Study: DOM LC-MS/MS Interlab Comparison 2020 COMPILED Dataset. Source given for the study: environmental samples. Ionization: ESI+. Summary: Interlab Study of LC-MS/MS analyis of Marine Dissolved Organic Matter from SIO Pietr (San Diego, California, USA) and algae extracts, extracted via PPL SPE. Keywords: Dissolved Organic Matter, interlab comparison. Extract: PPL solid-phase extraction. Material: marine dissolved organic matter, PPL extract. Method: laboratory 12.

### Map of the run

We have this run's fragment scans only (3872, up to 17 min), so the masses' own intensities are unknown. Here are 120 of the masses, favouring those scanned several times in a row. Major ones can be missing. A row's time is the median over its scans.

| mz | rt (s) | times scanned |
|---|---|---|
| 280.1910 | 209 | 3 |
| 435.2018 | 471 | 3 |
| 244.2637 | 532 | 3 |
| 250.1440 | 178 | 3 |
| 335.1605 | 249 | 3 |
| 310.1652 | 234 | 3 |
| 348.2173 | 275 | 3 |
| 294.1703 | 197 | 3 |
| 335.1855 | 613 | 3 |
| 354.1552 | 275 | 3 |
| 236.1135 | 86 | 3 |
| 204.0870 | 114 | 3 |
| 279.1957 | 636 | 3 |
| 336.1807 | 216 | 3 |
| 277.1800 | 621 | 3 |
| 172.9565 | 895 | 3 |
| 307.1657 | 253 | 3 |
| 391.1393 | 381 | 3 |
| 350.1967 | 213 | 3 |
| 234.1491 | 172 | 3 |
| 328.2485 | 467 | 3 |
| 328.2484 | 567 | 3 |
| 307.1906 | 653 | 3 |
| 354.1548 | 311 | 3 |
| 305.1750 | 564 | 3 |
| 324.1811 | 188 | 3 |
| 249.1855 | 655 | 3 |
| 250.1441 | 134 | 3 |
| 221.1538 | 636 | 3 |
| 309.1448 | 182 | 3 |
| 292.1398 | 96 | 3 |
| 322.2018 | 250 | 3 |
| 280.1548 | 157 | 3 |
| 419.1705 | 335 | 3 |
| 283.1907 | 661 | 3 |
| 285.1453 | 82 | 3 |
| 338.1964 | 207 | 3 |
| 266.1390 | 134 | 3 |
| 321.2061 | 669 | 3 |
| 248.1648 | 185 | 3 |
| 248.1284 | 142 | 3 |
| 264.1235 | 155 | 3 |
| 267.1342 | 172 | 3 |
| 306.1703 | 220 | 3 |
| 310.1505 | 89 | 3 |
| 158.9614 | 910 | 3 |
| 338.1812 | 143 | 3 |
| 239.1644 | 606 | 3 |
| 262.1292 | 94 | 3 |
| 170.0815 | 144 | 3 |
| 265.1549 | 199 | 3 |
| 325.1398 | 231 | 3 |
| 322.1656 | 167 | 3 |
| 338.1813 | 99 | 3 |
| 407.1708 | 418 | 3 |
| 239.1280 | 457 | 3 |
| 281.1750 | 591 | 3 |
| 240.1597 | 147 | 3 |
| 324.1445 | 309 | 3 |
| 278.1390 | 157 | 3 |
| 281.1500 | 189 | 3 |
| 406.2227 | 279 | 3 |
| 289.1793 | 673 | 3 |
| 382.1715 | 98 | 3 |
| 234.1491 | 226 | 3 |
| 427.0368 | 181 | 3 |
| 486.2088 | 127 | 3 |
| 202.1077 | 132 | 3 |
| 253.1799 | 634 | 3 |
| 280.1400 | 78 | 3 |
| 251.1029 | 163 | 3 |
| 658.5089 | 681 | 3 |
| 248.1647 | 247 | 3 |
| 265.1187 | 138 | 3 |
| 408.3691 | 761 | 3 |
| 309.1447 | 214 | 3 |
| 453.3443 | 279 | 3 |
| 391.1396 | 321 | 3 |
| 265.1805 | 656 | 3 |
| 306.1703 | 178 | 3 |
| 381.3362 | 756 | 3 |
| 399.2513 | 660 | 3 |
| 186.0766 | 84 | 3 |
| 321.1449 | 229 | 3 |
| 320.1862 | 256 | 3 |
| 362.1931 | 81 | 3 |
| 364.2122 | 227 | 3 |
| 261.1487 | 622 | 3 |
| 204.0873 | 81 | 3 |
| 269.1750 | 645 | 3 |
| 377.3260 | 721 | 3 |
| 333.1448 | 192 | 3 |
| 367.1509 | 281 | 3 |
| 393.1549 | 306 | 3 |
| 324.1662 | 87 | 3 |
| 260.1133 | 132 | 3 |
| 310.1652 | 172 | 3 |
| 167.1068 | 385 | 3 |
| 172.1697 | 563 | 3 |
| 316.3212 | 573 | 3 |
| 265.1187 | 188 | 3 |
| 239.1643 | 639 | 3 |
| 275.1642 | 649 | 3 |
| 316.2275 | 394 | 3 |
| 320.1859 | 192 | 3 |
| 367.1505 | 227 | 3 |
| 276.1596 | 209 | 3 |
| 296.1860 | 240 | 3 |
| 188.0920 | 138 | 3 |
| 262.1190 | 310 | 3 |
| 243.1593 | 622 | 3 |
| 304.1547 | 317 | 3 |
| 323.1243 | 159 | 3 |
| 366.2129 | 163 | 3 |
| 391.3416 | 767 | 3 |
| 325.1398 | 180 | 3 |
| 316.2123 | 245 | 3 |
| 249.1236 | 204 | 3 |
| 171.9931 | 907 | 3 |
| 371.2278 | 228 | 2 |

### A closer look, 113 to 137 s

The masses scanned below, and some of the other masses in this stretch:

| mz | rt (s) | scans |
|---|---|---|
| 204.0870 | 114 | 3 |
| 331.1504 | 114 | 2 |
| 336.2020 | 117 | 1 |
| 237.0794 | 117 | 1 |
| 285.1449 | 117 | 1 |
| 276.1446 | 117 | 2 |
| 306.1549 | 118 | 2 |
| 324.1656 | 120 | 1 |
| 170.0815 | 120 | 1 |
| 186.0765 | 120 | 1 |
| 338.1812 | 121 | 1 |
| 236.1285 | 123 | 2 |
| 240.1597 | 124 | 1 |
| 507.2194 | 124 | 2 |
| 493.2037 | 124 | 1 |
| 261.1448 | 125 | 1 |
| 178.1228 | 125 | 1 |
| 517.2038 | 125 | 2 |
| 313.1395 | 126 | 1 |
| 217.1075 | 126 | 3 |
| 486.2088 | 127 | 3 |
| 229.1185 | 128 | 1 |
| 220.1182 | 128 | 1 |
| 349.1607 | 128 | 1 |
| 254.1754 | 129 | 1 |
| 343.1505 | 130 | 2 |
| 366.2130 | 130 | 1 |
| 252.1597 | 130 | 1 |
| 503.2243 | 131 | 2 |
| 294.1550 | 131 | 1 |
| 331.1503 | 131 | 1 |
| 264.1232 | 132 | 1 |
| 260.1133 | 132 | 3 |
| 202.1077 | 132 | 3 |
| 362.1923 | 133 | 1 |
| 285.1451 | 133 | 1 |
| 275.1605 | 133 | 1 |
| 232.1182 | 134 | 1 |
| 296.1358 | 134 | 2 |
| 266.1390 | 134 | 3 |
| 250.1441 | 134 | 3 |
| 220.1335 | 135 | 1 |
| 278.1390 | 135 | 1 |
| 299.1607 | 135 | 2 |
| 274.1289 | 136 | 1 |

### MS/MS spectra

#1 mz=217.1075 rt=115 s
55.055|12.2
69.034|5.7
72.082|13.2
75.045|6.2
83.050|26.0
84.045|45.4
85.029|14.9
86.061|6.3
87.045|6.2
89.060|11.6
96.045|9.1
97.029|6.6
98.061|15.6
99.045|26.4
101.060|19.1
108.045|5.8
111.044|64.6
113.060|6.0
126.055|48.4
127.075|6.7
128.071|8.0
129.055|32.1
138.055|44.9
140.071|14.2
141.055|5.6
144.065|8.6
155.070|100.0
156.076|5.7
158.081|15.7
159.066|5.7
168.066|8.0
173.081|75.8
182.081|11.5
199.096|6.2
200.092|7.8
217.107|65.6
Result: Best ion formula, uncertain: C10H17O5+.
Ranked candidates for C10H16O5 [M+H]+: Lactone G (AA-DEG), O=C1CCCCC(=O)OCCOCCO1, p=0.42; none of these, p=0.58
Annotated peaks: m/z 217.107 precursor; m/z 173.081 C8H13O4+; m/z 159.066 C7H11O4+; m/z 155.070 C8H11O3+; m/z 141.055 C7H9O3+; m/z 129.055 C6H9O3+; m/z 127.075 C7H11O2+; m/z 113.060 C6H9O2+; m/z 111.044 C6H7O2+; m/z 101.060 C5H9O2+; m/z 99.045 C5H7O2+; m/z 97.029 C5H5O2+; m/z 89.060 C4H9O2+; m/z 87.045 C4H7O2+; m/z 85.029 C4H5O2+; m/z 83.050 C5H7O+; m/z 75.045 C3H7O2+; m/z 69.034 C4H5O+; m/z 55.055 C4H7+

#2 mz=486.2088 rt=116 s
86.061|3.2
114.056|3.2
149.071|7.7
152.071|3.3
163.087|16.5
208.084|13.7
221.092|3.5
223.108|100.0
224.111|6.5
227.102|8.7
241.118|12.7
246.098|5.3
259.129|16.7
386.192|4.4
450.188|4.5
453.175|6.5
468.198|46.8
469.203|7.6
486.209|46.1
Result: Best ion formula, uncertain: C21H32N3O10+.
Annotated peaks: m/z 486.209 precursor; m/z 468.198 C21H30N3O9+; m/z 450.188 C21H28N3O8+; m/z 386.192 C17H28N3O7+; m/z 259.129 C11H19N2O5+; m/z 246.098 C10H16NO6+; m/z 241.118 C11H17N2O4+; m/z 223.108 C11H15N2O3+; m/z 208.084 C10H12N2O3+•; m/z 163.087 C9H11N2O+; m/z 149.071 C8H9N2O+

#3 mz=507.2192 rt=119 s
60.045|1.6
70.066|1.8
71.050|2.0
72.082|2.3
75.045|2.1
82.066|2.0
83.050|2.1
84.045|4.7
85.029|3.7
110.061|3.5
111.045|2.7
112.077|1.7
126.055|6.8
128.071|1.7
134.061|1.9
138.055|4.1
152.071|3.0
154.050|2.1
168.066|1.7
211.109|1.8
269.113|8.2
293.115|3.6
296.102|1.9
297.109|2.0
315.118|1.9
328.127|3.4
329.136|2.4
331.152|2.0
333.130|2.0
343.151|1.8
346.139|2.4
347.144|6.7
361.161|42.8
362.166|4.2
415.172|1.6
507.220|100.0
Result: Best ion formula, uncertain: C21H35N2O12+.
Annotated peaks: m/z 507.220 precursor; m/z 361.161 C15H25N2O8+; m/z 347.144 C14H23N2O8+; m/z 343.151 C15H23N2O7+; m/z 333.130 C13H21N2O8+; m/z 331.152 C14H23N2O7+; m/z 329.136 C14H21N2O7+; m/z 328.127 C11H22NO10+; m/z 297.109 C13H17N2O6+; m/z 269.113 C12H17N2O5+; m/z 211.109 C10H15N2O3+; m/z 154.050 C7H8NO3+; m/z 152.071 C8H10NO2+; m/z 138.055 C7H8NO2+; m/z 134.061 C8H8NO+; m/z 128.071 C6H10NO2+; m/z 126.055 C6H8NO2+; m/z 111.045 C6H7O2+; m/z 110.061 C6H8NO+; m/z 85.029 C4H5O2+; m/z 84.045 C4H6NO+; m/z 83.050 C5H7O+; m/z 82.066 C5H8N+; m/z 75.045 C3H7O2+; m/z 72.082 C4H10N+; m/z 71.050 C4H7O+; m/z 70.066 C4H8N+

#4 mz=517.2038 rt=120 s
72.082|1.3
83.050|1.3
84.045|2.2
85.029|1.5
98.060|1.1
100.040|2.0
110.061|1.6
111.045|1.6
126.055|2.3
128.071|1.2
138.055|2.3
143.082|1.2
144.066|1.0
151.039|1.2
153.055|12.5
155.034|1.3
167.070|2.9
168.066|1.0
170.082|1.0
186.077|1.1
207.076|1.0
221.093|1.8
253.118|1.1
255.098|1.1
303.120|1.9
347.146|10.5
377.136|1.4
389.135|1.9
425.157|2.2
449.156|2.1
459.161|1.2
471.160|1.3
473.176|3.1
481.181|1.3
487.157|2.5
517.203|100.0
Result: Likely formula C22H32N2O12 ([M+H]+, ion C22H33N2O12+).
Ranked candidates for C22H32N2O12 [M+H]+: COC1=C(NC(CCC(NC2=C(OC)C(=O)CC(O)(CO)C2)C(=O)O)C(=O)O)CC(O)(CO)CC1=O (in silico), p=0.12; none of these, p=0.88
Annotated peaks: m/z 517.203 precursor; m/z 487.157 C20H27N2O12+; m/z 473.176 C20H29N2O11+; m/z 459.161 C19H27N2O11+; m/z 449.156 C21H25N2O9+; m/z 425.157 C19H25N2O9+; m/z 389.135 C19H21N2O7+; m/z 347.146 C14H23N2O8+; m/z 303.120 C12H19N2O7+; m/z 255.098 C11H15N2O5+; m/z 253.118 C12H17N2O4+; m/z 221.093 C11H13N2O3+; m/z 207.076 C10H11N2O3+; m/z 186.077 C8H12NO4+; m/z 170.082 C8H12NO3+; m/z 168.066 C8H10NO3+; m/z 167.070 C9H11O3+; m/z 155.034 C7H7O4+; m/z 153.055 C8H9O3+; m/z 151.039 C8H7O3+; m/z 144.066 C6H10NO3+; m/z 143.082 C6H11N2O2+; m/z 138.055 C7H8NO2+; m/z 128.071 C6H10NO2+; m/z 126.055 C6H8NO2+; m/z 111.045 C6H7O2+; m/z 110.061 C6H8NO+; m/z 100.040 C4H6NO2+; m/z 98.060 C5H8NO+; m/z 85.029 C4H5O2+; m/z 84.045 C4H6NO+; m/z 83.050 C5H7O+; m/z 72.082 C4H10N+

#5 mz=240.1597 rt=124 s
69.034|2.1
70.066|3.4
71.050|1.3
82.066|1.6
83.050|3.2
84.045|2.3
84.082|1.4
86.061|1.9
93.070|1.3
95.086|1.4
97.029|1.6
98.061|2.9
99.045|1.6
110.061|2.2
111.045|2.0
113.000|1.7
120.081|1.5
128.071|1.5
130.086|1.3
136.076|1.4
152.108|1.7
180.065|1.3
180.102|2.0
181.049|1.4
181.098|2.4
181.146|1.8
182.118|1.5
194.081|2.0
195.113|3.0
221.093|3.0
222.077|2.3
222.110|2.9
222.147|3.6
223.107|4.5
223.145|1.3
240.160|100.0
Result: Best ion formula, uncertain: C13H22NO3+.
Annotated peaks: m/z 240.160 precursor; m/z 182.118 C10H16NO2+; m/z 180.102 C10H14NO2+; m/z 152.108 C9H14NO+; m/z 136.076 C8H10NO+; m/z 130.086 C6H12NO2+; m/z 128.071 C6H10NO2+; m/z 120.081 C8H10N+; m/z 111.045 C6H7O2+; m/z 110.061 C6H8NO+; m/z 99.045 C5H7O2+; m/z 98.061 C5H8NO+; m/z 97.029 C5H5O2+; m/z 95.086 C7H11+; m/z 93.070 C7H9+; m/z 86.061 C4H8NO+; m/z 84.082 C5H10N+; m/z 84.045 C4H6NO+; m/z 83.050 C5H7O+; m/z 82.066 C5H8N+; m/z 71.050 C4H7O+; m/z 70.066 C4H8N+; m/z 69.034 C4H5O+

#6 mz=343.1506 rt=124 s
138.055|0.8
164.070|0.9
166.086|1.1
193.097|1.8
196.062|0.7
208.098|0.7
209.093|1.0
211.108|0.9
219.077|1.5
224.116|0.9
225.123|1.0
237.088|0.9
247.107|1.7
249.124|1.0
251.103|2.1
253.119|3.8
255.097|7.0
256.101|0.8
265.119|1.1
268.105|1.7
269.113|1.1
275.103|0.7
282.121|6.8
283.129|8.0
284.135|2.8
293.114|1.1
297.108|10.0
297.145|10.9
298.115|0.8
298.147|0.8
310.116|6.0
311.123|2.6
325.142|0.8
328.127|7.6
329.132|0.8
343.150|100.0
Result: Likely formula C15H22N2O7 ([M+H]+, ion C15H23N2O7+). Class: Carboxylic acids and derivatives.
Annotated peaks: m/z 343.150 precursor; m/z 328.127 C14H20N2O7+•; m/z 325.142 C15H21N2O6+; m/z 311.123 C14H19N2O6+; m/z 310.116 C14H18N2O6+•; m/z 297.145 C14H21N2O5+; m/z 297.108 C13H17N2O6+; m/z 293.114 C14H17N2O5+; m/z 283.129 C13H19N2O5+; m/z 282.121 C13H18N2O5+•; m/z 275.103 C14H15N2O4+; m/z 269.113 C12H17N2O5+; m/z 265.119 C13H17N2O4+; m/z 255.097 C11H15N2O5+; m/z 253.119 C12H17N2O4+; m/z 251.103 C12H15N2O4+; m/z 249.124 C13H17N2O3+; m/z 237.088 C11H13N2O4+; m/z 225.123 C11H17N2O3+; m/z 211.108 C10H15N2O3+; m/z 209.093 C10H13N2O3+; m/z 208.098 C11H14NO3+; m/z 196.062 C9H10NO4+; m/z 193.097 C10H13N2O2+; m/z 166.086 C9H12NO2+; m/z 164.070 C9H10NO2+; m/z 138.055 C7H8NO2+

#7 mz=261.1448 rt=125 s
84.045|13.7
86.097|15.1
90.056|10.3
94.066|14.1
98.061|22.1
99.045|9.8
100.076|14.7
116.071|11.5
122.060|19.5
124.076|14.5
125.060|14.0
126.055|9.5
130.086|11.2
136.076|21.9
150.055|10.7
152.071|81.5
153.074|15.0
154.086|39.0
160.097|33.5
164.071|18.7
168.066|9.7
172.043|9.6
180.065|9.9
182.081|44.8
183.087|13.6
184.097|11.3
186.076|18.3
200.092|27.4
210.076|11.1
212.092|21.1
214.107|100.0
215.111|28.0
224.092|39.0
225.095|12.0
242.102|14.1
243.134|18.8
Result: Best ion formula, uncertain: C11H21N2O5+.
Annotated peaks: m/z 243.134 C11H19N2O4+; m/z 214.107 C10H16NO4+; m/z 212.092 C10H14NO4+; m/z 200.092 C9H14NO4+; m/z 186.076 C8H12NO4+; m/z 184.097 C9H14NO3+; m/z 182.081 C9H12NO3+; m/z 180.065 C9H10NO3+; m/z 168.066 C8H10NO3+; m/z 164.071 C9H10NO2+; m/z 160.097 C7H14NO3+; m/z 154.086 C8H12NO2+; m/z 152.071 C8H10NO2+; m/z 150.055 C8H8NO2+; m/z 136.076 C8H10NO+; m/z 130.086 C6H12NO2+; m/z 126.055 C6H8NO2+; m/z 125.060 C7H9O2+; m/z 124.076 C7H10NO+; m/z 122.060 C7H8NO+; m/z 116.071 C5H10NO2+; m/z 100.076 C5H10NO+; m/z 99.045 C5H7O2+; m/z 98.061 C5H8NO+; m/z 94.066 C6H8N+; m/z 90.056 C3H8NO2+; m/z 86.097 C5H12N+; m/z 84.045 C4H6NO+

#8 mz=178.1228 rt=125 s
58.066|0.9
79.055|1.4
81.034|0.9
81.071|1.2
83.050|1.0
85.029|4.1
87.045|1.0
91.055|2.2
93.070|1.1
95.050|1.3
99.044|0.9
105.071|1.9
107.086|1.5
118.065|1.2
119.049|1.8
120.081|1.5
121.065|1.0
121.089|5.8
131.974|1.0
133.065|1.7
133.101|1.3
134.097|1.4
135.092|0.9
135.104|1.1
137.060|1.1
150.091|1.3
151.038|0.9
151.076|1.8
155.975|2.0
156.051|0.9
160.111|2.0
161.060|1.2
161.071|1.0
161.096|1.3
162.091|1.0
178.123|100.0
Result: Likely formula C11H15NO ([M+H]+, ion C11H16NO+).
Annotated peaks: m/z 178.123 precursor; m/z 162.091 C10H12NO+; m/z 161.096 C11H13O+; m/z 150.091 C9H12NO+; m/z 135.104 C9H13N+•; m/z 134.097 C9H12N+; m/z 133.065 C9H9O+; m/z 121.065 C8H9O+; m/z 120.081 C8H10N+; m/z 119.049 C8H7O+; m/z 118.065 C8H8N+; m/z 107.086 C8H11+; m/z 105.071 C8H9+; m/z 95.050 C6H7O+; m/z 93.070 C7H9+; m/z 91.055 C7H7+; m/z 83.050 C5H7O+; m/z 81.071 C6H9+; m/z 81.034 C5H5O+; m/z 79.055 C6H7+; m/z 58.066 C3H8N+

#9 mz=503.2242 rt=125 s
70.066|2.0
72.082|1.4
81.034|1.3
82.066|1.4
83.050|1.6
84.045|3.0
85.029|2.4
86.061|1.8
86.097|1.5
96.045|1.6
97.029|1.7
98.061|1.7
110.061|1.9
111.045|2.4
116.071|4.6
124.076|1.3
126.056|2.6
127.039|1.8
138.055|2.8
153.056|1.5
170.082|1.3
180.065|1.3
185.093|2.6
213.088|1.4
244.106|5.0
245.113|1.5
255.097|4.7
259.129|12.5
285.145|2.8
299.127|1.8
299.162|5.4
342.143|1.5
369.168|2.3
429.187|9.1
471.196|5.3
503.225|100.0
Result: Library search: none. Tentative formulas, best first: C22H35N2O11+ 0.40. Small ions: 153.056 C8H9O3+, 126.056 C6H8NO2+, 124.076 C7H10NO+, 116.071 C5H10NO2+, 111.045 C6H7O2+, 110.061 C6H8NO+, 98.061 C5H8NO+, 97.029 C5H5O2+, 96.045 C5H6NO+, 86.097 C5H12N+, 86.061 C4H8NO+, 85.029 C4H5O2+, 84.045 C4H6NO+, 83.050 C5H7O+, 82.066 C5H8N+, 81.034 C5H5O+, 72.082 C4H10N+, 70.066 C4H8N+. Often a marker: 84.045 (glutamate or glutamine fragment), 70.066 (proline immonium); isomers are possible.

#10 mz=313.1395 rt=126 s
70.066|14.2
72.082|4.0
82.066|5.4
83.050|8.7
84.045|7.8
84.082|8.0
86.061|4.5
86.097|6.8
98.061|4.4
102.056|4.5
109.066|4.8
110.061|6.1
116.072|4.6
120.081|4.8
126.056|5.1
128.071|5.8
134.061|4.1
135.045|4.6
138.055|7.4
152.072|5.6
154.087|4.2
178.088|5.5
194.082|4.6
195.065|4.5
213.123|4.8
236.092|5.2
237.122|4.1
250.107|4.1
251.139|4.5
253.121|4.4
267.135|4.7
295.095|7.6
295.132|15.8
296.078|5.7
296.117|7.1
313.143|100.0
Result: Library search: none. Formula: undetermined. Precursor loses CH2O2 to 267.135, C8H13NO5 to 110.061. Small ions: 154.087 C8H12NO2+, 152.072 C8H10NO2+, 128.071 C6H10NO2+, 126.056 C6H8NO2+, 120.081 C8H10N+, 116.072 C5H10NO2+, 110.061 C6H8NO+, 109.066 C7H9O+, 102.056 C4H8NO2+, 98.061 C5H8NO+, 86.097 C5H12N+, 86.061 C4H8NO+, 84.082 C5H10N+, 84.045 C4H6NO+, 83.050 C5H7O+, 82.066 C5H8N+, 72.082 C4H10N+, 70.066 C4H8N+. Often a marker: 120.081 (phenylalanine immonium), 86.097 (leucine or isoleucine immonium), 84.082 (lysine or pipecolate immonium); isomers are possible.

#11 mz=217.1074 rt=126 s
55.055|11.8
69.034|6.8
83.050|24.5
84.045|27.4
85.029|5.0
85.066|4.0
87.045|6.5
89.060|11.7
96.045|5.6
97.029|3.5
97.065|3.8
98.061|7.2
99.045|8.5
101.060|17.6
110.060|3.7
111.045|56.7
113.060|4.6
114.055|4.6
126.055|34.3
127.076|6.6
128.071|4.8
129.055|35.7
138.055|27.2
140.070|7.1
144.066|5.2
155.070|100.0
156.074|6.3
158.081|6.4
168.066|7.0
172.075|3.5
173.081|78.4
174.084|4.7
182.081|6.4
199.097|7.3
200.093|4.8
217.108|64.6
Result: [M+H]+ of C10H16O5; a weak lead is Lactone G (AA-DEG), O=C1CCCCC(=O)OCCOCCO1 or something close to it.
Ranked candidates for C10H16O5 [M+H]+: Lactone G (AA-DEG), O=C1CCCCC(=O)OCCOCCO1, p=0.39; none of these, p=0.61
Annotated peaks: m/z 217.108 precursor; m/z 199.097 C10H15O4+; m/z 173.081 C8H13O4+; m/z 155.070 C8H11O3+; m/z 129.055 C6H9O3+; m/z 127.076 C7H11O2+; m/z 113.060 C6H9O2+; m/z 111.045 C6H7O2+; m/z 101.060 C5H9O2+; m/z 99.045 C5H7O2+; m/z 89.060 C4H9O2+; m/z 87.045 C4H7O2+; m/z 85.066 C5H9O+; m/z 85.029 C4H5O2+; m/z 83.050 C5H7O+; m/z 69.034 C4H5O+; m/z 55.055 C4H7+

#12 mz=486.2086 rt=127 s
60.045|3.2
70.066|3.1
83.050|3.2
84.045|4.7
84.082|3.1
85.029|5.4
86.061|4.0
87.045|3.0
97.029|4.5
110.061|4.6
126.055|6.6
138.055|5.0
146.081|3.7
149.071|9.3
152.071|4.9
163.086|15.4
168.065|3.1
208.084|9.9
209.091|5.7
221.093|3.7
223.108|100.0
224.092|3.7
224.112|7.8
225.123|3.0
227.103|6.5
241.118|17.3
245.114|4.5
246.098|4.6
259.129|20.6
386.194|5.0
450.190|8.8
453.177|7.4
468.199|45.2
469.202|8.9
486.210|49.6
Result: Best ion formula, uncertain: C21H32N3O10+.
Annotated peaks: m/z 486.210 precursor; m/z 468.199 C21H30N3O9+; m/z 450.190 C21H28N3O8+; m/z 386.194 C17H28N3O7+; m/z 259.129 C11H19N2O5+; m/z 246.098 C10H16NO6+; m/z 245.114 C10H17N2O5+; m/z 241.118 C11H17N2O4+; m/z 227.103 C10H15N2O4+; m/z 223.108 C11H15N2O3+; m/z 163.086 C9H11N2O+; m/z 152.071 C8H10NO2+; m/z 149.071 C8H9N2O+; m/z 138.055 C7H8NO2+; m/z 126.055 C6H8NO2+; m/z 110.061 C6H8NO+; m/z 97.029 C5H5O2+; m/z 85.029 C4H5O2+; m/z 84.045 C4H6NO+

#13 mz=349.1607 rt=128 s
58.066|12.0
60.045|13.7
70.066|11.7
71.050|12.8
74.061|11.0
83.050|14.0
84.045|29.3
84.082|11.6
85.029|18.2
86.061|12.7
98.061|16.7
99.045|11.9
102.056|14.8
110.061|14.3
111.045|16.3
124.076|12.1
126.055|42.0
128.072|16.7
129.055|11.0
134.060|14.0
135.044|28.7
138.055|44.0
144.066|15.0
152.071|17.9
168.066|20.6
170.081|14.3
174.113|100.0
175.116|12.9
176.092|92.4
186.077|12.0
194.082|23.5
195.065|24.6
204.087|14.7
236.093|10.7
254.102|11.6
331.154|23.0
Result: Best ion formula, uncertain: C14H25N2O8+.
Annotated peaks: m/z 236.093 C12H14NO4+; m/z 204.087 C8H14NO5+; m/z 186.077 C8H12NO4+; m/z 176.092 C7H14NO4+; m/z 174.113 C8H16NO3+; m/z 170.081 C8H12NO3+; m/z 168.066 C8H10NO3+; m/z 152.071 C8H10NO2+; m/z 144.066 C6H10NO3+; m/z 138.055 C7H8NO2+; m/z 135.044 C8H7O2+; m/z 134.060 C8H8NO+; m/z 129.055 C6H9O3+; m/z 128.072 C6H10NO2+; m/z 126.055 C6H8NO2+; m/z 124.076 C7H10NO+; m/z 111.045 C6H7O2+; m/z 110.061 C6H8NO+; m/z 102.056 C4H8NO2+; m/z 99.045 C5H7O2+; m/z 98.061 C5H8NO+; m/z 86.061 C4H8NO+; m/z 85.029 C4H5O2+; m/z 84.082 C5H10N+; m/z 84.045 C4H6NO+; m/z 83.050 C5H7O+; m/z 74.061 C3H8NO+; m/z 71.050 C4H7O+; m/z 70.066 C4H8N+; m/z 60.045 C2H6NO+; m/z 58.066 C3H8N+

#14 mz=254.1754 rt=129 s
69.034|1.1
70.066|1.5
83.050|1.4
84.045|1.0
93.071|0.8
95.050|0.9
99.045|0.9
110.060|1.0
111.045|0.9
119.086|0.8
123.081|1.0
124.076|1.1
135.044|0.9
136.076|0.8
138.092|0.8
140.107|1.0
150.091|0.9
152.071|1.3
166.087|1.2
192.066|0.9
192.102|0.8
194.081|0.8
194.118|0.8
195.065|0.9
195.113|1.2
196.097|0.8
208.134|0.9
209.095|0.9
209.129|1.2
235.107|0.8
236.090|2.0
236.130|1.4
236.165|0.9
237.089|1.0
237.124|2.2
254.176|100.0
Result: Likely formula C14H23NO3 ([M+H]+, ion C14H24NO3+).
Annotated peaks: m/z 254.176 precursor; m/z 236.165 C14H22NO2+; m/z 208.134 C12H18NO2+; m/z 196.097 C10H14NO3+; m/z 194.118 C11H16NO2+; m/z 192.102 C11H14NO2+; m/z 166.087 C9H12NO2+; m/z 152.071 C8H10NO2+; m/z 150.091 C9H12NO+; m/z 140.107 C8H14NO+; m/z 138.092 C8H12NO+; m/z 136.076 C8H10NO+; m/z 135.044 C8H7O2+; m/z 124.076 C7H10NO+; m/z 119.086 C9H11+; m/z 111.045 C6H7O2+; m/z 110.060 C6H8NO+; m/z 99.045 C5H7O2+; m/z 95.050 C6H7O+; m/z 93.071 C7H9+; m/z 84.045 C4H6NO+; m/z 83.050 C5H7O+; m/z 70.066 C4H8N+; m/z 69.034 C4H5O+

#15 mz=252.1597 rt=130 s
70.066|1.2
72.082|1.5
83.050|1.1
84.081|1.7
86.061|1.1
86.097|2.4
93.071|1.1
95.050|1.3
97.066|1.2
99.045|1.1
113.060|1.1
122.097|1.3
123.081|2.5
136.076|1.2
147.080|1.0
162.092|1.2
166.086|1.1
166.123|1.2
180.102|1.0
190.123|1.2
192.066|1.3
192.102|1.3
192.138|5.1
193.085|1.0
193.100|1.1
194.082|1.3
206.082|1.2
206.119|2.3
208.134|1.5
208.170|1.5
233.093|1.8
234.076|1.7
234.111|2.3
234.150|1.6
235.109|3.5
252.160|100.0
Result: Ion formula C14H22NO3+; adduct and structure open.
Annotated peaks: m/z 252.160 precursor; m/z 234.150 C14H20NO2+; m/z 208.170 C13H22NO+; m/z 208.134 C12H18NO2+; m/z 206.119 C12H16NO2+; m/z 194.082 C10H12NO3+; m/z 192.138 C12H18NO+; m/z 192.102 C11H14NO2+; m/z 190.123 C12H16NO+; m/z 180.102 C10H14NO2+; m/z 166.123 C10H16NO+; m/z 162.092 C10H12NO+; m/z 136.076 C8H10NO+; m/z 122.097 C8H12N+; m/z 113.060 C6H9O2+; m/z 99.045 C5H7O2+; m/z 97.066 C6H9O+; m/z 95.050 C6H7O+; m/z 93.071 C7H9+; m/z 86.097 C5H12N+; m/z 86.061 C4H8NO+; m/z 84.081 C5H10N+; m/z 83.050 C5H7O+; m/z 72.082 C4H10N+; m/z 70.066 C4H8N+

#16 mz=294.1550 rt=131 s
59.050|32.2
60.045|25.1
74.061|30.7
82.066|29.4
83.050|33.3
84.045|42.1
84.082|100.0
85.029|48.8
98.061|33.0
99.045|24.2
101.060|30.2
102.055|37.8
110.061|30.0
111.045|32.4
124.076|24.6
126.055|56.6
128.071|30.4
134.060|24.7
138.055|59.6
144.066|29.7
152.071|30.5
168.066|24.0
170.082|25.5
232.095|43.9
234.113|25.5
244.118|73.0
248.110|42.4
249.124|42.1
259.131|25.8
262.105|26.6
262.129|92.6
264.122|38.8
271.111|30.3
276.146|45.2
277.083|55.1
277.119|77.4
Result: Likely formula C12H23NO7 ([M+H]+, ion C12H24NO7+).
Annotated peaks: m/z 276.146 C12H22NO6+; m/z 262.129 C11H20NO6+; m/z 244.118 C11H18NO5+; m/z 152.071 C8H10NO2+; m/z 144.066 C6H10NO3+; m/z 138.055 C7H8NO2+; m/z 134.060 C8H8NO+; m/z 128.071 C6H10NO2+; m/z 126.055 C6H8NO2+; m/z 124.076 C7H10NO+; m/z 111.045 C6H7O2+; m/z 110.061 C6H8NO+; m/z 102.055 C4H8NO2+; m/z 101.060 C5H9O2+; m/z 99.045 C5H7O2+; m/z 98.061 C5H8NO+; m/z 85.029 C4H5O2+; m/z 84.082 C5H10N+; m/z 84.045 C4H6NO+; m/z 83.050 C5H7O+; m/z 82.066 C5H8N+; m/z 74.061 C3H8NO+; m/z 60.045 C2H6NO+; m/z 59.050 C3H7O+

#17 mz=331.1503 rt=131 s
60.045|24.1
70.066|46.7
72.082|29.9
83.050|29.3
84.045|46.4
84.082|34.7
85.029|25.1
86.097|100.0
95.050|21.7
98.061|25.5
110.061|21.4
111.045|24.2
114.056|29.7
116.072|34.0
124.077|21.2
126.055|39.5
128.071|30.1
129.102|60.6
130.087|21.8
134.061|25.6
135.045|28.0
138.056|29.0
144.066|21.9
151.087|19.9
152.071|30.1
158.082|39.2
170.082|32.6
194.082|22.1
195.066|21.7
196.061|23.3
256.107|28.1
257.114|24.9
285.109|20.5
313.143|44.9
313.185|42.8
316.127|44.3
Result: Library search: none. Tentative formulas, best first: C14H23N2O7+ 0.87. The first would be C14H22N2O7 as [M+H]+. Under C14H23N2O7+: peaks explained: 285.109 C12H17N2O6+, 257.114 C11H17N2O5+, 196.061 C9H10NO4+, 195.066 C10H11O4+, 194.082 C10H12NO3+, 170.082 C8H12NO3+, 158.082 C7H12NO3+, 152.071 C8H10NO2+, 151.087 C8H11N2O+, 144.066 C6H10NO3+, 138.056 C7H8NO2+, 135.045 C8H7O2+, 134.061 C8H8NO+, 130.087 C6H12NO2+, 129.102 C6H13N2O+, 128.071 C6H10NO2+, 126.055 C6H8NO2+, 124.077 C7H10NO+, 116.072 C5H10NO2+, 114.056 C5H8NO2+, 111.045 C6H7O2+, 110.061 C6H8NO+, 98.061 C5H8NO+, 95.050 C6H7O+, 86.097 C5H12N+, 85.029 C4H5O2+, 84.082 C5H10N+, 84.045 C4H6NO+, 83.050 C5H7O+, 72.082 C4H10N+, 70.066 C4H8N+, 60.045 C2H6NO+. Precursor loses C2H6O to 285.109, C6H12O6 to 151.087, C8H13NO5 to 128.071.

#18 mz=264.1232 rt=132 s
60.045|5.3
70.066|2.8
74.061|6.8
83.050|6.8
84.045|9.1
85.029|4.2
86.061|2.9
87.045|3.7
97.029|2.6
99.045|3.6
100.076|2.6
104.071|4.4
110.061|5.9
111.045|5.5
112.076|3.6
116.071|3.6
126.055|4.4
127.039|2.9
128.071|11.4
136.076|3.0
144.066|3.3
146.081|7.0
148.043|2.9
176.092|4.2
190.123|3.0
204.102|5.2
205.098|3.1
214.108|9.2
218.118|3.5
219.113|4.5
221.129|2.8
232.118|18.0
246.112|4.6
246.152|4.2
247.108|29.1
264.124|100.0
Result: Likely formula C14H17NO4 ([M+H]+, ion C14H18NO4+).
Annotated peaks: m/z 264.124 precursor; m/z 218.118 C13H16NO2+; m/z 214.108 C10H16NO4+; m/z 204.102 C12H14NO2+; m/z 190.123 C12H16NO+; m/z 176.092 C7H14NO4+; m/z 146.081 C6H12NO3+; m/z 144.066 C6H10NO3+; m/z 136.076 C8H10NO+; m/z 128.071 C6H10NO2+; m/z 127.039 C6H7O3+; m/z 126.055 C6H8NO2+; m/z 116.071 C5H10NO2+; m/z 112.076 C6H10NO+; m/z 111.045 C6H7O2+; m/z 110.061 C6H8NO+; m/z 104.071 C4H10NO2+; m/z 100.076 C5H10NO+; m/z 99.045 C5H7O2+; m/z 97.029 C5H5O2+; m/z 87.045 C4H7O2+; m/z 86.061 C4H8NO+; m/z 85.029 C4H5O2+; m/z 84.045 C4H6NO+; m/z 83.050 C5H7O+; m/z 74.061 C3H8NO+; m/z 70.066 C4H8N+; m/z 60.045 C2H6NO+

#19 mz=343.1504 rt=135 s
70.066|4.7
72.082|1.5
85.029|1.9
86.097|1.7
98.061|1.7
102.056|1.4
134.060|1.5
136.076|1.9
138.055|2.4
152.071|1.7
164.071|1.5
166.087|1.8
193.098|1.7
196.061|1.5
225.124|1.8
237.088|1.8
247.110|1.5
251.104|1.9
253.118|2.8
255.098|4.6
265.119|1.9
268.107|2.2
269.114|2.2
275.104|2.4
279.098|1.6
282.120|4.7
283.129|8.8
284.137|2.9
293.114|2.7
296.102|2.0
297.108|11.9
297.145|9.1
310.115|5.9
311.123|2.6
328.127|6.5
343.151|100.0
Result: Likely formula C15H22N2O7 ([M+H]+, ion C15H23N2O7+). Class: Carboxylic acids and derivatives.
Annotated peaks: m/z 343.151 precursor; m/z 328.127 C14H20N2O7+•; m/z 310.115 C14H18N2O6+•; m/z 297.145 C14H21N2O5+; m/z 297.108 C13H17N2O6+; m/z 296.102 C13H16N2O6+•; m/z 293.114 C14H17N2O5+; m/z 284.137 C13H20N2O5+•; m/z 283.129 C13H19N2O5+; m/z 279.098 C13H15N2O5+; m/z 275.104 C14H15N2O4+; m/z 269.114 C12H17N2O5+; m/z 268.107 C12H16N2O5+•; m/z 265.119 C13H17N2O4+; m/z 255.098 C11H15N2O5+; m/z 251.104 C12H15N2O4+; m/z 237.088 C11H13N2O4+; m/z 225.124 C11H17N2O3+; m/z 196.061 C9H10NO4+; m/z 193.098 C10H13N2O2+; m/z 166.087 C9H12NO2+; m/z 164.071 C9H10NO2+; m/z 152.071 C8H10NO2+; m/z 138.055 C7H8NO2+; m/z 136.076 C8H10NO+; m/z 134.060 C8H8NO+; m/z 102.056 C4H8NO2+; m/z 98.061 C5H8NO+; m/z 86.097 C5H12N+; m/z 85.029 C4H5O2+; m/z 72.082 C4H10N+; m/z 70.066 C4H8N+

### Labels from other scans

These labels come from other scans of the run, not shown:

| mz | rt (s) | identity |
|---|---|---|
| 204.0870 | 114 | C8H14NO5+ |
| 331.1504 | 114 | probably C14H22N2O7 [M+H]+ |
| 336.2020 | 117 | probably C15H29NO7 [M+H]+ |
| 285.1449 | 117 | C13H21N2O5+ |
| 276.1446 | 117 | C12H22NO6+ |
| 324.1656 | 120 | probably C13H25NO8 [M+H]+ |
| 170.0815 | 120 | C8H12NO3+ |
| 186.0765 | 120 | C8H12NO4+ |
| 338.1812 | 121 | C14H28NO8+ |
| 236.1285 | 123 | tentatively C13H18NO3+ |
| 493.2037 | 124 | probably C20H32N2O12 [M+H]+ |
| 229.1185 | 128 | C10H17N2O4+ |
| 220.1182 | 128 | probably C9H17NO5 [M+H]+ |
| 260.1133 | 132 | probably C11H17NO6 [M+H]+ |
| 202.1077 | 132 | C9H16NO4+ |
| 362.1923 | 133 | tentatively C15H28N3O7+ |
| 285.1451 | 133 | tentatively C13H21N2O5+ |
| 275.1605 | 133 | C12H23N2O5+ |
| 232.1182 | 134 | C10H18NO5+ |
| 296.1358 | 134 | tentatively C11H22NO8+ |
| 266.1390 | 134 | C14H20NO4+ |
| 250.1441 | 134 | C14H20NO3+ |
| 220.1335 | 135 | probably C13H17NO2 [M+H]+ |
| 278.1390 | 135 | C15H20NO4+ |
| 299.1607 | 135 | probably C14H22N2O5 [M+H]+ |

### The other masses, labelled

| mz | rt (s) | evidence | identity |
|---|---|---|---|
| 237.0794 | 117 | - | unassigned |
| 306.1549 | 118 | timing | probably [M+H-H2O]+ of the molecule that gives 324.1656 (C13H25NO8) |
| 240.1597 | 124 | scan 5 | tentatively C13H22NO3+ |
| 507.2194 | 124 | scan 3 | tentatively C21H35N2O12+ |
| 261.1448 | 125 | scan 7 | tentatively C11H21N2O5+ |
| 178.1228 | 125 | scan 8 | probably C11H15NO [M+H]+ |
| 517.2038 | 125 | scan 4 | probably C22H32N2O12 [M+H]+ |
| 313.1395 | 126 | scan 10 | unassigned |
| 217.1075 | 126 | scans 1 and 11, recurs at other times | tentatively Lactone G (AA-DEG) or an isomer, C10H16O5 [M+H]+, usually a lab contaminant (perhaps background, or a peak's tail) |
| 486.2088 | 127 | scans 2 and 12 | tentatively C21H32N3O10+ |
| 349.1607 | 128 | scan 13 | tentatively C14H25N2O8+ |
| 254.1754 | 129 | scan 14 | probably C14H23NO3 [M+H]+ |
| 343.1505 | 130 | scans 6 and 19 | probably C15H22N2O7 [M+H]+ |
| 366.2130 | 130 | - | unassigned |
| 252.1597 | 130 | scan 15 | C14H22NO3+ |
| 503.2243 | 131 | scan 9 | unassigned |
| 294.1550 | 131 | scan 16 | probably C12H23NO7 [M+H]+ |
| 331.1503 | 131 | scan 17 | unassigned |
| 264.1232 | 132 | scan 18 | probably C14H17NO4 [M+H]+ |
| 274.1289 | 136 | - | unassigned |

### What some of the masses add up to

- At 120 s, 2 masses probably come from one molecule, C13H25NO8: 324.1656 [M+H]+ and 306.1549 [M+H-H2O]+.